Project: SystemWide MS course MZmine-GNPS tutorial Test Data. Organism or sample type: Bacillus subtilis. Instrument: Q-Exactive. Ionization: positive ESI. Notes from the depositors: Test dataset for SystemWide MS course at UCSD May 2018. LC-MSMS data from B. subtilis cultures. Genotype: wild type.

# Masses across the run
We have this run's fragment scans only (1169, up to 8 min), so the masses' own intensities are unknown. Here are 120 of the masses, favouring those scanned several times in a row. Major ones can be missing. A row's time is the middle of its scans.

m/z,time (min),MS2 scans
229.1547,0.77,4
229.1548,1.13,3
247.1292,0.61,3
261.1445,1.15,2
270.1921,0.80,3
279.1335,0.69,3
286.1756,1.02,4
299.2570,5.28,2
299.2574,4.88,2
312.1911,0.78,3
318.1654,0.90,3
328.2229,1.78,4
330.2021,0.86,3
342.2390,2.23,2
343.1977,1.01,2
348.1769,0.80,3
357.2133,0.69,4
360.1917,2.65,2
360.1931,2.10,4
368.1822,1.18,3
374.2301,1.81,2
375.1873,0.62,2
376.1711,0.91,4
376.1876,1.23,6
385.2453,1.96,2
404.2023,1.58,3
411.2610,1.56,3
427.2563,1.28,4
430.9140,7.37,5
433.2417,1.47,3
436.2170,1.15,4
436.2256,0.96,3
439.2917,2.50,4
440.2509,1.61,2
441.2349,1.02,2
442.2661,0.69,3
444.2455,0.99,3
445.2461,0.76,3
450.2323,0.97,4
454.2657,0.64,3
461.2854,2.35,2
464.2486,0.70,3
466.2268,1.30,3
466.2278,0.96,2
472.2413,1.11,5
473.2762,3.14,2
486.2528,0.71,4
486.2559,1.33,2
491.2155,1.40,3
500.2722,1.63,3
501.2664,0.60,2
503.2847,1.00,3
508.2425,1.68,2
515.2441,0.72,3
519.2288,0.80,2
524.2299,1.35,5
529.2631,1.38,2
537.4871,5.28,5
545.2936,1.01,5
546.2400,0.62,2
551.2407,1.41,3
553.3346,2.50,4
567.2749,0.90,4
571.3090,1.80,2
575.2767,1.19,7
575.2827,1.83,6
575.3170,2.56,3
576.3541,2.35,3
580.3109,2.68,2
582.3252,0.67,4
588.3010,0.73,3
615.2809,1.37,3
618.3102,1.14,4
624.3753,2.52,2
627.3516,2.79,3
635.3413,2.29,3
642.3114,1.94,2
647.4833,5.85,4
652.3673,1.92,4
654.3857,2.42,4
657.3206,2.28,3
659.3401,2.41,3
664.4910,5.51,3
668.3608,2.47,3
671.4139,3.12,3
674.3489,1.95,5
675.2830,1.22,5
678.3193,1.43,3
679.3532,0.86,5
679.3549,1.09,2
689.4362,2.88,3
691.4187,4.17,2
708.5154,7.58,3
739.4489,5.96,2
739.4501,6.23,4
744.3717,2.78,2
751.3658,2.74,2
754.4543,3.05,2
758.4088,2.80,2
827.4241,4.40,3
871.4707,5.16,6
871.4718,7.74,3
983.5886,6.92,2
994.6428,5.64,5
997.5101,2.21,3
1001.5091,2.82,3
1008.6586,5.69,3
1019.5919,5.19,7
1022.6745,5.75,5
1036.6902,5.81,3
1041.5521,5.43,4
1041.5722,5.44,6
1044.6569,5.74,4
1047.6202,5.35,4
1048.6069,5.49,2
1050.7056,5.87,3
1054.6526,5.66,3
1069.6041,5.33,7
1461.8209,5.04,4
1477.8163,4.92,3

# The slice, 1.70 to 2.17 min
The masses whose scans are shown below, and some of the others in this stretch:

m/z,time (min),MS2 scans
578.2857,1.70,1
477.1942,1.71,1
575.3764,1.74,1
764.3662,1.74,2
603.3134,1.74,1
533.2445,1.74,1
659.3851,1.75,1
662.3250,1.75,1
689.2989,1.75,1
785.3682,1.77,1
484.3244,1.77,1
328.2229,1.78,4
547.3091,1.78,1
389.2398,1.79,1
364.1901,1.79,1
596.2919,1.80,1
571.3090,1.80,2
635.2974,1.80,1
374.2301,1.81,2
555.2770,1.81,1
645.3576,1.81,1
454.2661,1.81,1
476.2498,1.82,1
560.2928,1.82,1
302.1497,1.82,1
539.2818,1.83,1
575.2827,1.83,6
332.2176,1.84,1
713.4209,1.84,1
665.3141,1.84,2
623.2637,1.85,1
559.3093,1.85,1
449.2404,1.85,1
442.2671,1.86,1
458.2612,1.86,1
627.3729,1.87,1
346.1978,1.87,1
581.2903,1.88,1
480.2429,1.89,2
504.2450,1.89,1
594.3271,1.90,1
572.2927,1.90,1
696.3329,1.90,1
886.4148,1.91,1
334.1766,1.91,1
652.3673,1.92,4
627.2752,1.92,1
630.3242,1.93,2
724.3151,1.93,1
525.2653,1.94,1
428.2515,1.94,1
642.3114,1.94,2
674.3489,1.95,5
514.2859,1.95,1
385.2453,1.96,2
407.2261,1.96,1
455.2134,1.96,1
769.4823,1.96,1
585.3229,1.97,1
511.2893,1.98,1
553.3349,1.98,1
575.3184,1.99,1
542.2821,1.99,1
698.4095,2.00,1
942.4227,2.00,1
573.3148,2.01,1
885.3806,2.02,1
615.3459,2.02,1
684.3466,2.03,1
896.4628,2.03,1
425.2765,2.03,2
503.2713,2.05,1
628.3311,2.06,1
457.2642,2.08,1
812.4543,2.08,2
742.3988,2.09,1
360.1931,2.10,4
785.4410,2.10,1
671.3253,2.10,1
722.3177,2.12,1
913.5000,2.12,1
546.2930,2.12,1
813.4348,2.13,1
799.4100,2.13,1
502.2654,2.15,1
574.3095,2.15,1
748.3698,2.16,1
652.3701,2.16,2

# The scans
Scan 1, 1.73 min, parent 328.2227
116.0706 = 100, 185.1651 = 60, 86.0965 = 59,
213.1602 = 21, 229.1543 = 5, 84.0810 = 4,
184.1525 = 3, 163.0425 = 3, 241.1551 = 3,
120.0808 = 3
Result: Likely formula C16H29N3O4 ([M+H]+, ion C16H30N3O4+). Estimated probability 0.97. Likely class: Carboxylic acids and derivatives.
Candidates for C16H29N3O4 [M+H]+, with the chance of each:
- Ile-Val-Pro, CCC(C)C(N)C(=O)NC(C(=O)N1CCCC1C(=O)O)C(C)C 0.10
- Val-Ile-Pro, CCC(C)C(NC(=O)C(N)C(C)C)C(=O)N1CCCC1C(=O)O 0.08
- Leu-Val-Pro, CC(C)CC(N)C(=O)NC(C(=O)N1CCCC1C(=O)O)C(C)C 0.06
- Val-Leu-Pro, CC(C)CC(NC(=O)C(N)C(C)C)C(=O)N1CCCC1C(=O)O 0.04
- none of these 0.72

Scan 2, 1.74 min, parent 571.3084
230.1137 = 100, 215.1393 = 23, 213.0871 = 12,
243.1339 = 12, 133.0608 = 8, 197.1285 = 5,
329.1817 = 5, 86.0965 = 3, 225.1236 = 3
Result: Likely formula C25H42N6O9 ([M+H]+, ion C25H43N6O9+). Estimated probability 0.98. Likely class: Polypeptides.
Candidates for C25H42N6O9 [M+H]+, with the chance of each:
- CCC(C)C(NC(=O)C(N)CCC(=O)O)C(=O)NC(C(=O)N1CCCC1C(=O)NC(CC(N)=O)C(=O)O)C(C)C 0.49
- none of these 0.51

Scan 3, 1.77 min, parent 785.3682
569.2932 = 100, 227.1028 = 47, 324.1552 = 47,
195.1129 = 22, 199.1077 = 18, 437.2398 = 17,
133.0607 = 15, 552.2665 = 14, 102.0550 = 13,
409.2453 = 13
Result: Likely formula C33H52N8O14 ([M+H]+, ion C33H53N8O14+). Estimated probability 0.81.

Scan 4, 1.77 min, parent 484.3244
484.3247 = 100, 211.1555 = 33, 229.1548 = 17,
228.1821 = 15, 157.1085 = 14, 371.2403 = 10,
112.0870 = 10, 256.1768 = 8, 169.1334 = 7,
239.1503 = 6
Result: Likely formula C22H41N7O5 ([M+H]+, ion C22H42N7O5+). Estimated probability 0.98.
Candidates for C22H41N7O5 [M+H]+, with the chance of each:
- CCC(C)C(NC(=O)C1CCCN1C(=O)C(NC(=O)C(N)CCCNC(=N)N)C(C)C)C(=O)O (in silico) 0.08
- CC(C)CC(NC(=O)C1CCCN1C(=O)C(NC(=O)C(N)CCCNC(=N)N)C(C)C)C(=O)O (in silico) 0.07
- none of these 0.85

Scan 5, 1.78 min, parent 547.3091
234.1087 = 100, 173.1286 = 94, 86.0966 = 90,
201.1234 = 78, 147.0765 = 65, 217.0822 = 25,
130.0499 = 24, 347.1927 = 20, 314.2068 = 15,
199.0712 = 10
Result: Likely formula C23H42N6O9 ([M+H]+, ion C23H43N6O9+). Estimated probability 0.99.

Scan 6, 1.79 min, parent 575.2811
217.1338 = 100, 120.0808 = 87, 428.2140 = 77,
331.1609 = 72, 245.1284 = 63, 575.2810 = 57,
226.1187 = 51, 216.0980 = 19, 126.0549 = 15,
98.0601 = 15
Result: [M+H]+ of C27H38N6O8; probably NC(=O)CCC(NC(=O)C1CCCN1C(=O)C1CCCN1C(=O)C(N)Cc1ccccc1)C(=O)NC(CO)C(=O)O or a near isomer. Estimated probability 0.78. Likely class: Polypeptides.

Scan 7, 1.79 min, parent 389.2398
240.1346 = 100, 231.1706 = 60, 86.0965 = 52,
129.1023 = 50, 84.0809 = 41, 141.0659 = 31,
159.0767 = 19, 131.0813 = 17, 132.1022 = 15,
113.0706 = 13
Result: Likely formula C17H32N4O6 ([M+H]+, ion C17H33N4O6+). Estimated probability 0.94.

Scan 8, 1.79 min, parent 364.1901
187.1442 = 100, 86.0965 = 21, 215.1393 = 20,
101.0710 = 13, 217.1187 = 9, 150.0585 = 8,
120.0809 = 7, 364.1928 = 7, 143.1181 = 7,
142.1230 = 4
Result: Tentatively Leu-Thr-Met, CSCCC(NC(=O)C(NC(=O)C(N)CC(C)C)C(C)O)C(=O)O or a related isomer (C15H29N3O5S, [M+H]+). Estimated probability 0.51. Likely class: Polypeptides.

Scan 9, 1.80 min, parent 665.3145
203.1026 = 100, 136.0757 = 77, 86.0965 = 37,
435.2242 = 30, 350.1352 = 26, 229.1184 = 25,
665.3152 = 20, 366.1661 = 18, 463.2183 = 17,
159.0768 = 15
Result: Likely formula C30H44N6O11 ([M+H]+, ion C30H45N6O11+). Estimated probability 0.75.

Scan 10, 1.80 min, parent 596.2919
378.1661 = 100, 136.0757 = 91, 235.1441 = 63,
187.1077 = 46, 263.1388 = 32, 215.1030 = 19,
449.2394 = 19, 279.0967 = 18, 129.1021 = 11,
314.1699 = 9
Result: Likely formula C27H41N5O10 ([M+H]+, ion C27H42N5O10+). Estimated probability 1.00.
Candidates for C27H41N5O10 [M+H]+, with the chance of each:
- CC(C)C(N)C(=O)NC(Cc1ccc(O)cc1)C(=O)NC(CC(=O)O)C(=O)NC(C(=O)NC(C(=O)O)C(C)O)C(C)C (in silico) 0.13
- CC(C)C(NC(=O)C(N)Cc1ccc(O)cc1)C(=O)NC(CC(=O)O)C(=O)NC(C(=O)NC(C(=O)O)C(C)O)C(C)C (in silico) 0.09
- none of these 0.78

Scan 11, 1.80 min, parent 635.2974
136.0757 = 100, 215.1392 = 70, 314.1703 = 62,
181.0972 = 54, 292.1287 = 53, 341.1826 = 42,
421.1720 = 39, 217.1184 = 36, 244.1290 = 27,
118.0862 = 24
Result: Small ions: 136.0757 C8H10NO+, 118.0862 C5H12NO2+. Possible markers: 136.0757 (tyrosine immonium).

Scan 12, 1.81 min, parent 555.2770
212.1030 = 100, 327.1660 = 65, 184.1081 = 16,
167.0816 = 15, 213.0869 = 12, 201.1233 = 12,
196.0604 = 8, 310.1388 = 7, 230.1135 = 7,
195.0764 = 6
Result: Likely formula C24H38N6O9 ([M+H]+, ion C24H39N6O9+). Estimated probability 0.99. Likely class: Polypeptides.
Candidates for C24H38N6O9 [M+H]+, with the chance of each:
- CCC(C)C(NC(=O)C(N)CC(=O)O)C(=O)N1CCCC1C(=O)NC(CC(N)=O)C(=O)N1CCCC1C(=O)O (in silico) 0.07
- CC(C)CC(NC(=O)C(N)CC(=O)O)C(=O)N1CCCC1C(=O)NC(CC(N)=O)C(=O)N1CCCC1C(=O)O (in silico) 0.03
- none of these 0.90

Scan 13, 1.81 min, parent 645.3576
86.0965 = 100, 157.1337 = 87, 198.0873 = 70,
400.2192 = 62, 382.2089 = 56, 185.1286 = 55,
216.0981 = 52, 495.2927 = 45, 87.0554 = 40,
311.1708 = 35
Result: Likely formula C27H48N8O10 ([M+H]+, ion C27H49N8O10+). Estimated probability 0.90. Likely class: Carboxylic acids and derivatives.

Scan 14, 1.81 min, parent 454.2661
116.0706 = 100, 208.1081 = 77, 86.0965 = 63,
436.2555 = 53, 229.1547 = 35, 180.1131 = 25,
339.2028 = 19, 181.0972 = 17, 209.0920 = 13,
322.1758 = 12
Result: Likely formula C21H35N5O6 ([M+H]+, ion C21H36N5O6+). Estimated probability 0.97. Likely class: Polypeptides.
Candidates for C21H35N5O6 [M+H]+, with the chance of each:
- CC(C)CC(NC(=O)C1CCCN1C(=O)C(N)CCC(N)=O)C(=O)N1CCCC1C(=O)O (in silico) 0.09
- CCC(C)C(NC(=O)C1CCCN1C(=O)C(N)CCC(N)=O)C(=O)N1CCCC1C(=O)O (in silico) 0.05
- none of these 0.86

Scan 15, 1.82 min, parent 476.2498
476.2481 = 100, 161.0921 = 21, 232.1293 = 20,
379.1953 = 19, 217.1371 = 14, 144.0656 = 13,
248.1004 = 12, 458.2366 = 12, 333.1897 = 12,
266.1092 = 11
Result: Elutes with scan 14, and together they fit one molecule, C21H35N5O6, as [M+H]+ there and [M+Na]+ here. From this scan alone: Small ions: 161.0921 C6H13N2O3+, 144.0656 C6H10NO3+.

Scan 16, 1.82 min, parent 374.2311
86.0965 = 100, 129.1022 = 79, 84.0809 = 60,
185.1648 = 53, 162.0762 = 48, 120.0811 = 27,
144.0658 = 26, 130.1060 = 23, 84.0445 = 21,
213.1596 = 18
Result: Small ions: 162.0762 C6H12NO4+, 129.1022 C6H13N2O+, 120.0811 C8H10N+, 86.0965 C5H12N+, 84.0809 C5H10N+. Possible markers: 120.0811 (phenylalanine immonium), 86.0965 (leucine or isoleucine immonium), 84.0809 (lysine or pipecolate immonium).

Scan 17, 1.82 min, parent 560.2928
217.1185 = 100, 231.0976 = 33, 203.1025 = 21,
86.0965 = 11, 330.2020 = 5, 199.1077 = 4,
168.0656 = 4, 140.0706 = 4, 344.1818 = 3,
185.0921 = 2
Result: Likely formula C24H41N5O10 ([M+H]+, ion C24H42N5O10+). Estimated probability 0.99. Likely class: Polypeptides.
Candidates for C24H41N5O10 [M+H]+, with the chance of each:
- CCC(C)C(NC(=O)C(CCC(=O)O)NC(=O)C(N)C(C)O)C(=O)N1CCCC1C(=O)NC(C(=O)O)C(C)O (in silico) 0.12
- CC(C)CC(NC(=O)C(CCC(=O)O)NC(=O)C(N)C(C)O)C(=O)N1CCCC1C(=O)NC(C(=O)O)C(C)O (in silico) 0.07
- none of these 0.81

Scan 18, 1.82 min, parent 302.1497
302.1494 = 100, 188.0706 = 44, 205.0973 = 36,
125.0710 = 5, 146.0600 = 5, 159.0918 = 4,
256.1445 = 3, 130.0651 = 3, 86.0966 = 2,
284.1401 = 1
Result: Tentatively prolyltryptophan, O=C(O)C(Cc1c[nH]c2ccccc12)NC(=O)C1CCCN1 or a related isomer (C16H19N3O3, [M+H]+). Estimated probability 0.70. Likely class: Carboxylic acids and derivatives.

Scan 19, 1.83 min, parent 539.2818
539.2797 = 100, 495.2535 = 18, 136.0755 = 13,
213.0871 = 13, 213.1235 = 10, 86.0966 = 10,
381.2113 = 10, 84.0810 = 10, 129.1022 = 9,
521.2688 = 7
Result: Small ions: 136.0755 C8H10NO+, 129.1022 C6H13N2O+, 86.0966 C5H12N+, 84.0810 C5H10N+. Possible markers: 136.0755 (tyrosine immonium), 86.0966 (leucine or isoleucine immonium), 84.0810 (lysine or pipecolate immonium).

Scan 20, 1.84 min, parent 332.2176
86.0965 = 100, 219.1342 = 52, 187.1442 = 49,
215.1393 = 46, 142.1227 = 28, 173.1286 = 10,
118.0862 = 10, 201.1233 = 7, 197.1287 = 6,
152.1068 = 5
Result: Tentatively Ile-Thr-Val, CCC(C)C(N)C(=O)NC(C(=O)NC(C(=O)O)C(C)C)C(C)O or a related isomer (C15H29N3O5, [M+H]+). Estimated probability 0.52. Likely class: Polypeptides.
Candidates for C15H29N3O5 [M+H]+, with the chance of each:
- Ile-Thr-Val, CCC(C)C(N)C(=O)NC(C(=O)NC(C(=O)O)C(C)C)C(C)O 0.41
- Leu-Thr-Val, CC(C)CC(N)C(=O)NC(C(=O)NC(C(=O)O)C(C)C)C(C)O 0.07
- none of these 0.52

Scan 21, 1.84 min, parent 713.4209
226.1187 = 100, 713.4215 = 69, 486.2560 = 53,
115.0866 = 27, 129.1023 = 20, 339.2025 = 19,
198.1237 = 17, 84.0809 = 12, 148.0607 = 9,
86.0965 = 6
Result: Likely formula C32H56N8O10 ([M+H]+, ion C32H57N8O10+). Estimated probability 0.99. Likely class: Carboxylic acids and derivatives.

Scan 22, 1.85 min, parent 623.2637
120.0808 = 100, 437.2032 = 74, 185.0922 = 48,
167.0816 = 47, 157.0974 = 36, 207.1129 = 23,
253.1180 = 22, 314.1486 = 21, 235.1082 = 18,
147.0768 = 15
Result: Likely formula C27H38N6O11 ([M+H]+, ion C27H39N6O11+). Estimated probability 0.98. Likely class: Polypeptides.

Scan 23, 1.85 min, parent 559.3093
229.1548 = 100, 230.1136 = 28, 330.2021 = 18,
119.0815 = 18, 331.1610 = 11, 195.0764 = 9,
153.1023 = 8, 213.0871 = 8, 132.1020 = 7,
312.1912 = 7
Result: Likely formula C24H42N6O9 ([M+H]+, ion C24H43N6O9+). Estimated probability 1.00.

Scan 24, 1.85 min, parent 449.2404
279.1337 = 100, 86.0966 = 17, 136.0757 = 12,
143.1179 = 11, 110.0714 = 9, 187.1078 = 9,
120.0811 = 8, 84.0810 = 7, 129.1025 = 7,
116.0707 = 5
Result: Ion formula probably C22H33N4O6+. Estimated probability 0.58.

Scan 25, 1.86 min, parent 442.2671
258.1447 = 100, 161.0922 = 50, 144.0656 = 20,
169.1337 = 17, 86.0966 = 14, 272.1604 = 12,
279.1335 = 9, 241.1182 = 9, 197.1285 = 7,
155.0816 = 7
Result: Likely formula C20H35N5O6 ([M+H]+, ion C20H36N5O6+). Estimated probability 0.94.

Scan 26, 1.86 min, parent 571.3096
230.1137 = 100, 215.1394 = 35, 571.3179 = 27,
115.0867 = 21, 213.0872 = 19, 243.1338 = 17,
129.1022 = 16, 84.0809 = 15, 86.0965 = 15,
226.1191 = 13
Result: Tentatively CCC(C)C(NC(=O)C(N)CCC(=O)O)C(=O)NC(C(=O)N1CCCC1C(=O)NC(CC(N)=O)C(=O)O)C(C)C or a related isomer (C25H42N6O9, [M+H]+). Estimated probability 0.52.
Candidates for C25H42N6O9 [M+H]+, with the chance of each:
- CCC(C)C(NC(=O)C(N)CCC(=O)O)C(=O)NC(C(=O)N1CCCC1C(=O)NC(CC(N)=O)C(=O)O)C(C)C 0.28
- none of these 0.72

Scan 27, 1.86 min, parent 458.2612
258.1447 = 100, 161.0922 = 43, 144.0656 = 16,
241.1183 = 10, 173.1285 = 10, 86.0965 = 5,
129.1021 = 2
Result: Likely formula C20H35N5O7 ([M+H]+, ion C20H36N5O7+). Estimated probability 0.99. Likely class: Carboxylic acids and derivatives.

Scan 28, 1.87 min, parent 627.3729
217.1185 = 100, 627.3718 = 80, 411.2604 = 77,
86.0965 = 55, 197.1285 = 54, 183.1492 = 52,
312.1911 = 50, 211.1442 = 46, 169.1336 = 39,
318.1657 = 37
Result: Tentatively CCC(C)C(NC(=O)C1CCCN1C(=O)C(N)C(C)C)C(=O)NC(C(=O)N1CCCC1C(=O)NC(C(=O)O)C(C)O)C(C)O or a related isomer (C29H50N6O9, [M+H]+). Estimated probability 0.52. Likely class: Polypeptides.
Candidates for C29H50N6O9 [M+H]+, with the chance of each:
- CCC(C)C(NC(=O)C1CCCN1C(=O)C(N)C(C)C)C(=O)NC(C(=O)N1CCCC1C(=O)NC(C(=O)O)C(C)O)C(C)O 0.26
- CC(C)CC(NC(=O)C1CCCN1C(=O)C(N)C(C)C)C(=O)NC(C(=O)N1CCCC1C(=O)NC(C(=O)O)C(C)O)C(C)O (in silico) 0.06
- none of these 0.68

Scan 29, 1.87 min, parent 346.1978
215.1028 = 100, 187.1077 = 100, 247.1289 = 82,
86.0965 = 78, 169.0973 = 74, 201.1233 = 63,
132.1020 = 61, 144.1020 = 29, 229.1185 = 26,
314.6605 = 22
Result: Likely formula C15H27N3O6 ([M+H]+, ion C15H28N3O6+). Estimated probability 0.96.
Candidates for C15H27N3O6 [M+H]+, with the chance of each:
- Val-Asp-Leu, CC(C)CC(NC(=O)C(CC(=O)O)NC(=O)C(N)C(C)C)C(=O)O 0.11
- none of these 0.89

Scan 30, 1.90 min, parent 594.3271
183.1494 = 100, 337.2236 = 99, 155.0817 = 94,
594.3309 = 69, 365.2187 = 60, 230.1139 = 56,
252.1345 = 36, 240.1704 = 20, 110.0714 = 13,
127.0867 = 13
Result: Small ions: 155.0817 C7H11N2O2+, 127.0867 C6H11N2O+, 110.0714 C5H8N3+.

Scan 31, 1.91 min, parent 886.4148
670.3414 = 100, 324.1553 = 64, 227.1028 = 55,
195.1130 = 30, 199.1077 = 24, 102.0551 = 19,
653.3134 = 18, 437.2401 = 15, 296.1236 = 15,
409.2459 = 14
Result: Small ions: 102.0551 C4H8NO2+.

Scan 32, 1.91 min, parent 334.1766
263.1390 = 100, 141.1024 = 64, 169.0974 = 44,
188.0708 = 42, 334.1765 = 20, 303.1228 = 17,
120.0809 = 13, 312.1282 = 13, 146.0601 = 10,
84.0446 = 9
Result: [M+H]+ of C17H23N3O4; probably Ala-Pro-Phe, CC(N)C(=O)N1CCCC1C(=O)NC(Cc1ccccc1)C(=O)O or a near isomer. Estimated probability 0.71.

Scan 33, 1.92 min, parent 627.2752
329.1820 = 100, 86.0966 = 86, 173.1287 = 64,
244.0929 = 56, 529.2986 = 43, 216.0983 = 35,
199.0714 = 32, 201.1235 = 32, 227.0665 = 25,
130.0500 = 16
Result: Precursor loses H3PO4 to 529.2986. Small ions: 173.1287 C8H17N2O2+, 130.0500 C5H8NO3+, 86.0966 C5H12N+. Possible markers: 86.0966 (leucine or isoleucine immonium).

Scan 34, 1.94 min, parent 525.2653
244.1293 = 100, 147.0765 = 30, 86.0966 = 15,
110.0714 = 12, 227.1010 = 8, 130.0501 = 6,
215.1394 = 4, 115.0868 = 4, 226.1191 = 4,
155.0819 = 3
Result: Ion formula probably C23H37N6O8+. Estimated probability 0.77.

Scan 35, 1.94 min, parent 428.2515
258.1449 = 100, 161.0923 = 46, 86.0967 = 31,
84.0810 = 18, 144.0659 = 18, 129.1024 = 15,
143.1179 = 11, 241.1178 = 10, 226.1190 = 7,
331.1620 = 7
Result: Small ions: 161.0923 C6H13N2O3+, 144.0659 C6H10NO3+, 129.1024 C6H13N2O+, 86.0967 C5H12N+, 84.0810 C5H10N+. Possible markers: 86.0967 (leucine or isoleucine immonium), 84.0810 (lysine or pipecolate immonium).

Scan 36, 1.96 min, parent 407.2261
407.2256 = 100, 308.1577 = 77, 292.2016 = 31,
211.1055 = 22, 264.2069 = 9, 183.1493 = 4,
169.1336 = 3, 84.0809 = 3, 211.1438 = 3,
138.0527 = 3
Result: Ion formula probably C18H32N4NaO5+. Estimated probability 0.51.

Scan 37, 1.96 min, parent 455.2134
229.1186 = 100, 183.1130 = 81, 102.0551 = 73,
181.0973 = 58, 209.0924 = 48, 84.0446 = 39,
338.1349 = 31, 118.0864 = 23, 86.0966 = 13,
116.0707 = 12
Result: Ion formula probably C20H31N4O8+. Estimated probability 0.51.
Candidates for C20H32N4O9 [M+H-H2O]+, with the chance of each:
- CC(C)C(NC(=O)C(CCC(=O)O)NC(=O)C1CCCN1C(=O)C(N)CCC(=O)O)C(=O)O (in silico) 0.12
- none of these 0.88

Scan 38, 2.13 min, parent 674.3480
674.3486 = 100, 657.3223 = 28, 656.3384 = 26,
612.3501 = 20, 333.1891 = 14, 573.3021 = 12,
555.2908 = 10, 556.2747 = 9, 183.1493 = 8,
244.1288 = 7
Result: Likely formula C32H47N7O9 ([M+H]+, ion C32H48N7O9+). A better scan would help confirm this. Estimated probability 0.74.

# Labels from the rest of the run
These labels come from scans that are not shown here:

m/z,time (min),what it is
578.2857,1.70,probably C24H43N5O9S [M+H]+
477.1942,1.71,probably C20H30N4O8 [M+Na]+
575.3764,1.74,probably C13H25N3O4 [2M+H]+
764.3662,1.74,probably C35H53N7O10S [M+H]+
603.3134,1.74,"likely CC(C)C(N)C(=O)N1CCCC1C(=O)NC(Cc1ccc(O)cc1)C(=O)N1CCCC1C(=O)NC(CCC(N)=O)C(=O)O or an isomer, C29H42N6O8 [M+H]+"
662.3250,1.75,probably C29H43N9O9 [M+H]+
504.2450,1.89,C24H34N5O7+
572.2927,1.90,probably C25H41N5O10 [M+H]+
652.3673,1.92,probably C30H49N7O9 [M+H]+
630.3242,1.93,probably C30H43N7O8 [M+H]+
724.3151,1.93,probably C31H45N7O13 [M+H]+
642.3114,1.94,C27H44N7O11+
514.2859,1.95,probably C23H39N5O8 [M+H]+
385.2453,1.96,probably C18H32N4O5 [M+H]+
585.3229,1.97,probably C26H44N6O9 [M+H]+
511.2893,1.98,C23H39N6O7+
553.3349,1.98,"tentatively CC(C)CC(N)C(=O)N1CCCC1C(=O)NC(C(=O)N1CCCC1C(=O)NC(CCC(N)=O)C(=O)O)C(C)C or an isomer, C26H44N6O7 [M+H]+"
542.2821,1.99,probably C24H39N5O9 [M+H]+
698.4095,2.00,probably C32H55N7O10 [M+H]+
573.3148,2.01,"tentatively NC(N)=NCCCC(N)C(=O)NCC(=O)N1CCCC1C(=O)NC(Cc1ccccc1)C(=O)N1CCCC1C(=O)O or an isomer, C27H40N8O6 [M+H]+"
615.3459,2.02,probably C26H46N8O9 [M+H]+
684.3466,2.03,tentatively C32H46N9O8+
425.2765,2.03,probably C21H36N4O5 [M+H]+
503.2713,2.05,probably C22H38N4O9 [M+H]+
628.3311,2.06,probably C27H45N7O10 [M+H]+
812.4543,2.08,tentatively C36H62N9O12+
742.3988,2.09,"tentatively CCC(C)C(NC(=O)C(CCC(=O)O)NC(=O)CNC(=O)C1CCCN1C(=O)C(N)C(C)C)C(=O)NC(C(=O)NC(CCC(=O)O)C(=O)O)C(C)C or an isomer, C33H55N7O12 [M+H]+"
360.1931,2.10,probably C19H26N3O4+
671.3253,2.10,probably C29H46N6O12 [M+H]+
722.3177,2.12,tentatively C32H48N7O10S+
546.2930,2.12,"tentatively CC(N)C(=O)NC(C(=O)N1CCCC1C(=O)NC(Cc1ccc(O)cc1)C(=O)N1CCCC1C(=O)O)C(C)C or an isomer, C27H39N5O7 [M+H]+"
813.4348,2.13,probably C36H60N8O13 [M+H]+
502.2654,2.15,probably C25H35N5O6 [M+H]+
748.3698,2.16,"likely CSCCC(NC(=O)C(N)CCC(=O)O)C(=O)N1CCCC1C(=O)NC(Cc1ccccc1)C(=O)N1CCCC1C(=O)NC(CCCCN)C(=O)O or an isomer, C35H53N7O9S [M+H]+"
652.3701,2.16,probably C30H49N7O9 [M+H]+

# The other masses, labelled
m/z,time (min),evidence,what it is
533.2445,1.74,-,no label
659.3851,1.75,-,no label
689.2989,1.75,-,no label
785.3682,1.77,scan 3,probably C33H52N8O14 [M+H]+
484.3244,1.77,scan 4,probably C22H41N7O5 [M+H]+
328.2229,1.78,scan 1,probably C16H29N3O4 [M+H]+
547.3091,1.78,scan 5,probably C23H42N6O9 [M+H]+
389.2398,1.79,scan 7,probably C17H32N4O6 [M+H]+
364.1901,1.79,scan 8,"tentatively Leu-Thr-Met or an isomer, C15H29N3O5S [M+H]+"
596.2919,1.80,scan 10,probably C27H41N5O10 [M+H]+
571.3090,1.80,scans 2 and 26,"tentatively CCC(C)C(NC(=O)C(N)CCC(=O)O)C(=O)NC(C(=O)N1CCCC1C(=O)NC(CC(N)=O)C(=O)O)C(C)C or an isomer, C25H42N6O9 [M+H]+"
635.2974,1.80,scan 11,no label
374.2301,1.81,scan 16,no label
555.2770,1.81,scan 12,probably C24H38N6O9 [M+H]+
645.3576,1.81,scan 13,probably C27H48N8O10 [M+H]+
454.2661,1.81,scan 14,probably C21H35N5O6 [M+H]+
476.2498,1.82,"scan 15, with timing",probably [M+Na]+ of the molecule that gives 454.2661 (C21H35N5O6)
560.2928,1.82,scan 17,probably C24H41N5O10 [M+H]+
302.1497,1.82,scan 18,"tentatively prolyltryptophan or an isomer, C16H19N3O3 [M+H]+"
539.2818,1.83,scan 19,no label
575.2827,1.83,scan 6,"likely NC(=O)CCC(NC(=O)C1CCCN1C(=O)C1CCCN1C(=O)C(N)Cc1ccccc1)C(=O)NC(CO)C(=O)O or an isomer, C27H38N6O8 [M+H]+"
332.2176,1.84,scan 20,"tentatively Ile-Thr-Val or an isomer, C15H29N3O5 [M+H]+"
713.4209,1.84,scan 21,probably C32H56N8O10 [M+H]+
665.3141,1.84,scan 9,probably C30H44N6O11 [M+H]+
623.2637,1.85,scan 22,probably C27H38N6O11 [M+H]+
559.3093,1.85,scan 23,probably C24H42N6O9 [M+H]+
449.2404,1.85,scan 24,tentatively C22H33N4O6+
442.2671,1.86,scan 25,probably C20H35N5O6 [M+H]+
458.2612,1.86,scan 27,probably C20H35N5O7 [M+H]+
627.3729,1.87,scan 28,"tentatively CCC(C)C(NC(=O)C1CCCN1C(=O)C(N)C(C)C)C(=O)NC(C(=O)N1CCCC1C(=O)NC(C(=O)O)C(C)O)C(C)O or an isomer, C29H50N6O9 [M+H]+"
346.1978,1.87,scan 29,probably C15H27N3O6 [M+H]+
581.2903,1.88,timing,probably [M+Na]+ of the molecule that gives 559.3093 (C24H42N6O9)
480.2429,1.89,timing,probably [M+Na]+ of the molecule that gives 458.2612 (C20H35N5O7)
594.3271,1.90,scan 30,no label
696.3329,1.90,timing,probably [M+Na]+ of the molecule that gives 674.3489 (C32H47N7O9)
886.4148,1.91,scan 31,no label
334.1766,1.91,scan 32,"likely Ala-Pro-Phe or an isomer, C17H23N3O4 [M+H]+"
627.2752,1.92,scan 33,no label
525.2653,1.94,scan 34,tentatively C23H37N6O8+
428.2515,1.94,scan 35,no label
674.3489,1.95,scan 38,probably C32H47N7O9 [M+H]+
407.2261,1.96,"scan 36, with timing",probably [M+Na]+ of the molecule that gives 385.2453 (C18H32N4O5)
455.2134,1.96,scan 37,tentatively C20H31N4O8+
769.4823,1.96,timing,probably [2M+H]+ of the molecule that gives 385.2453 (C18H32N4O5)
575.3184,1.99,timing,probably [M+Na]+ of the molecule that gives 553.3349 (C26H44N6O7)
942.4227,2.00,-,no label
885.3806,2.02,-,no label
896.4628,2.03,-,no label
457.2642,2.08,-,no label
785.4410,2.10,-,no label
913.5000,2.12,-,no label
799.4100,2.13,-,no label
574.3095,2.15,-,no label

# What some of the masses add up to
- At 1.81 min, 2 masses probably come from one molecule, C21H35N5O6: 454.2661 [M+H]+ and 476.2498 [M+Na]+.
- At 1.85 min, 2 masses probably come from one molecule, C24H42N6O9: 559.3093 [M+H]+ and 581.2903 [M+Na]+.
- At 1.86 min, 2 masses probably come from one molecule, C20H35N5O7: 458.2612 [M+H]+ and 480.2429 [M+Na]+.
- At 1.95 min, 2 masses probably come from one molecule, C32H47N7O9: 674.3489 [M+H]+ and 696.3329 [M+Na]+.
- At 1.96 min, 3 masses probably come from one molecule, C18H32N4O5: 385.2453 [M+H]+, 407.2261 [M+Na]+ and 769.4823 [2M+H]+.
- At 1.98 min, 2 masses probably come from one molecule, tentatively CC(C)CC(N)C(=O)N1CCCC1C(=O)NC(C(=O)N1CCCC1C(=O)NC(CCC(N)=O)C(=O)O)C(C)C or an isomer (C26H44N6O7): 553.3349 [M+H]+ and 575.3184 [M+Na]+.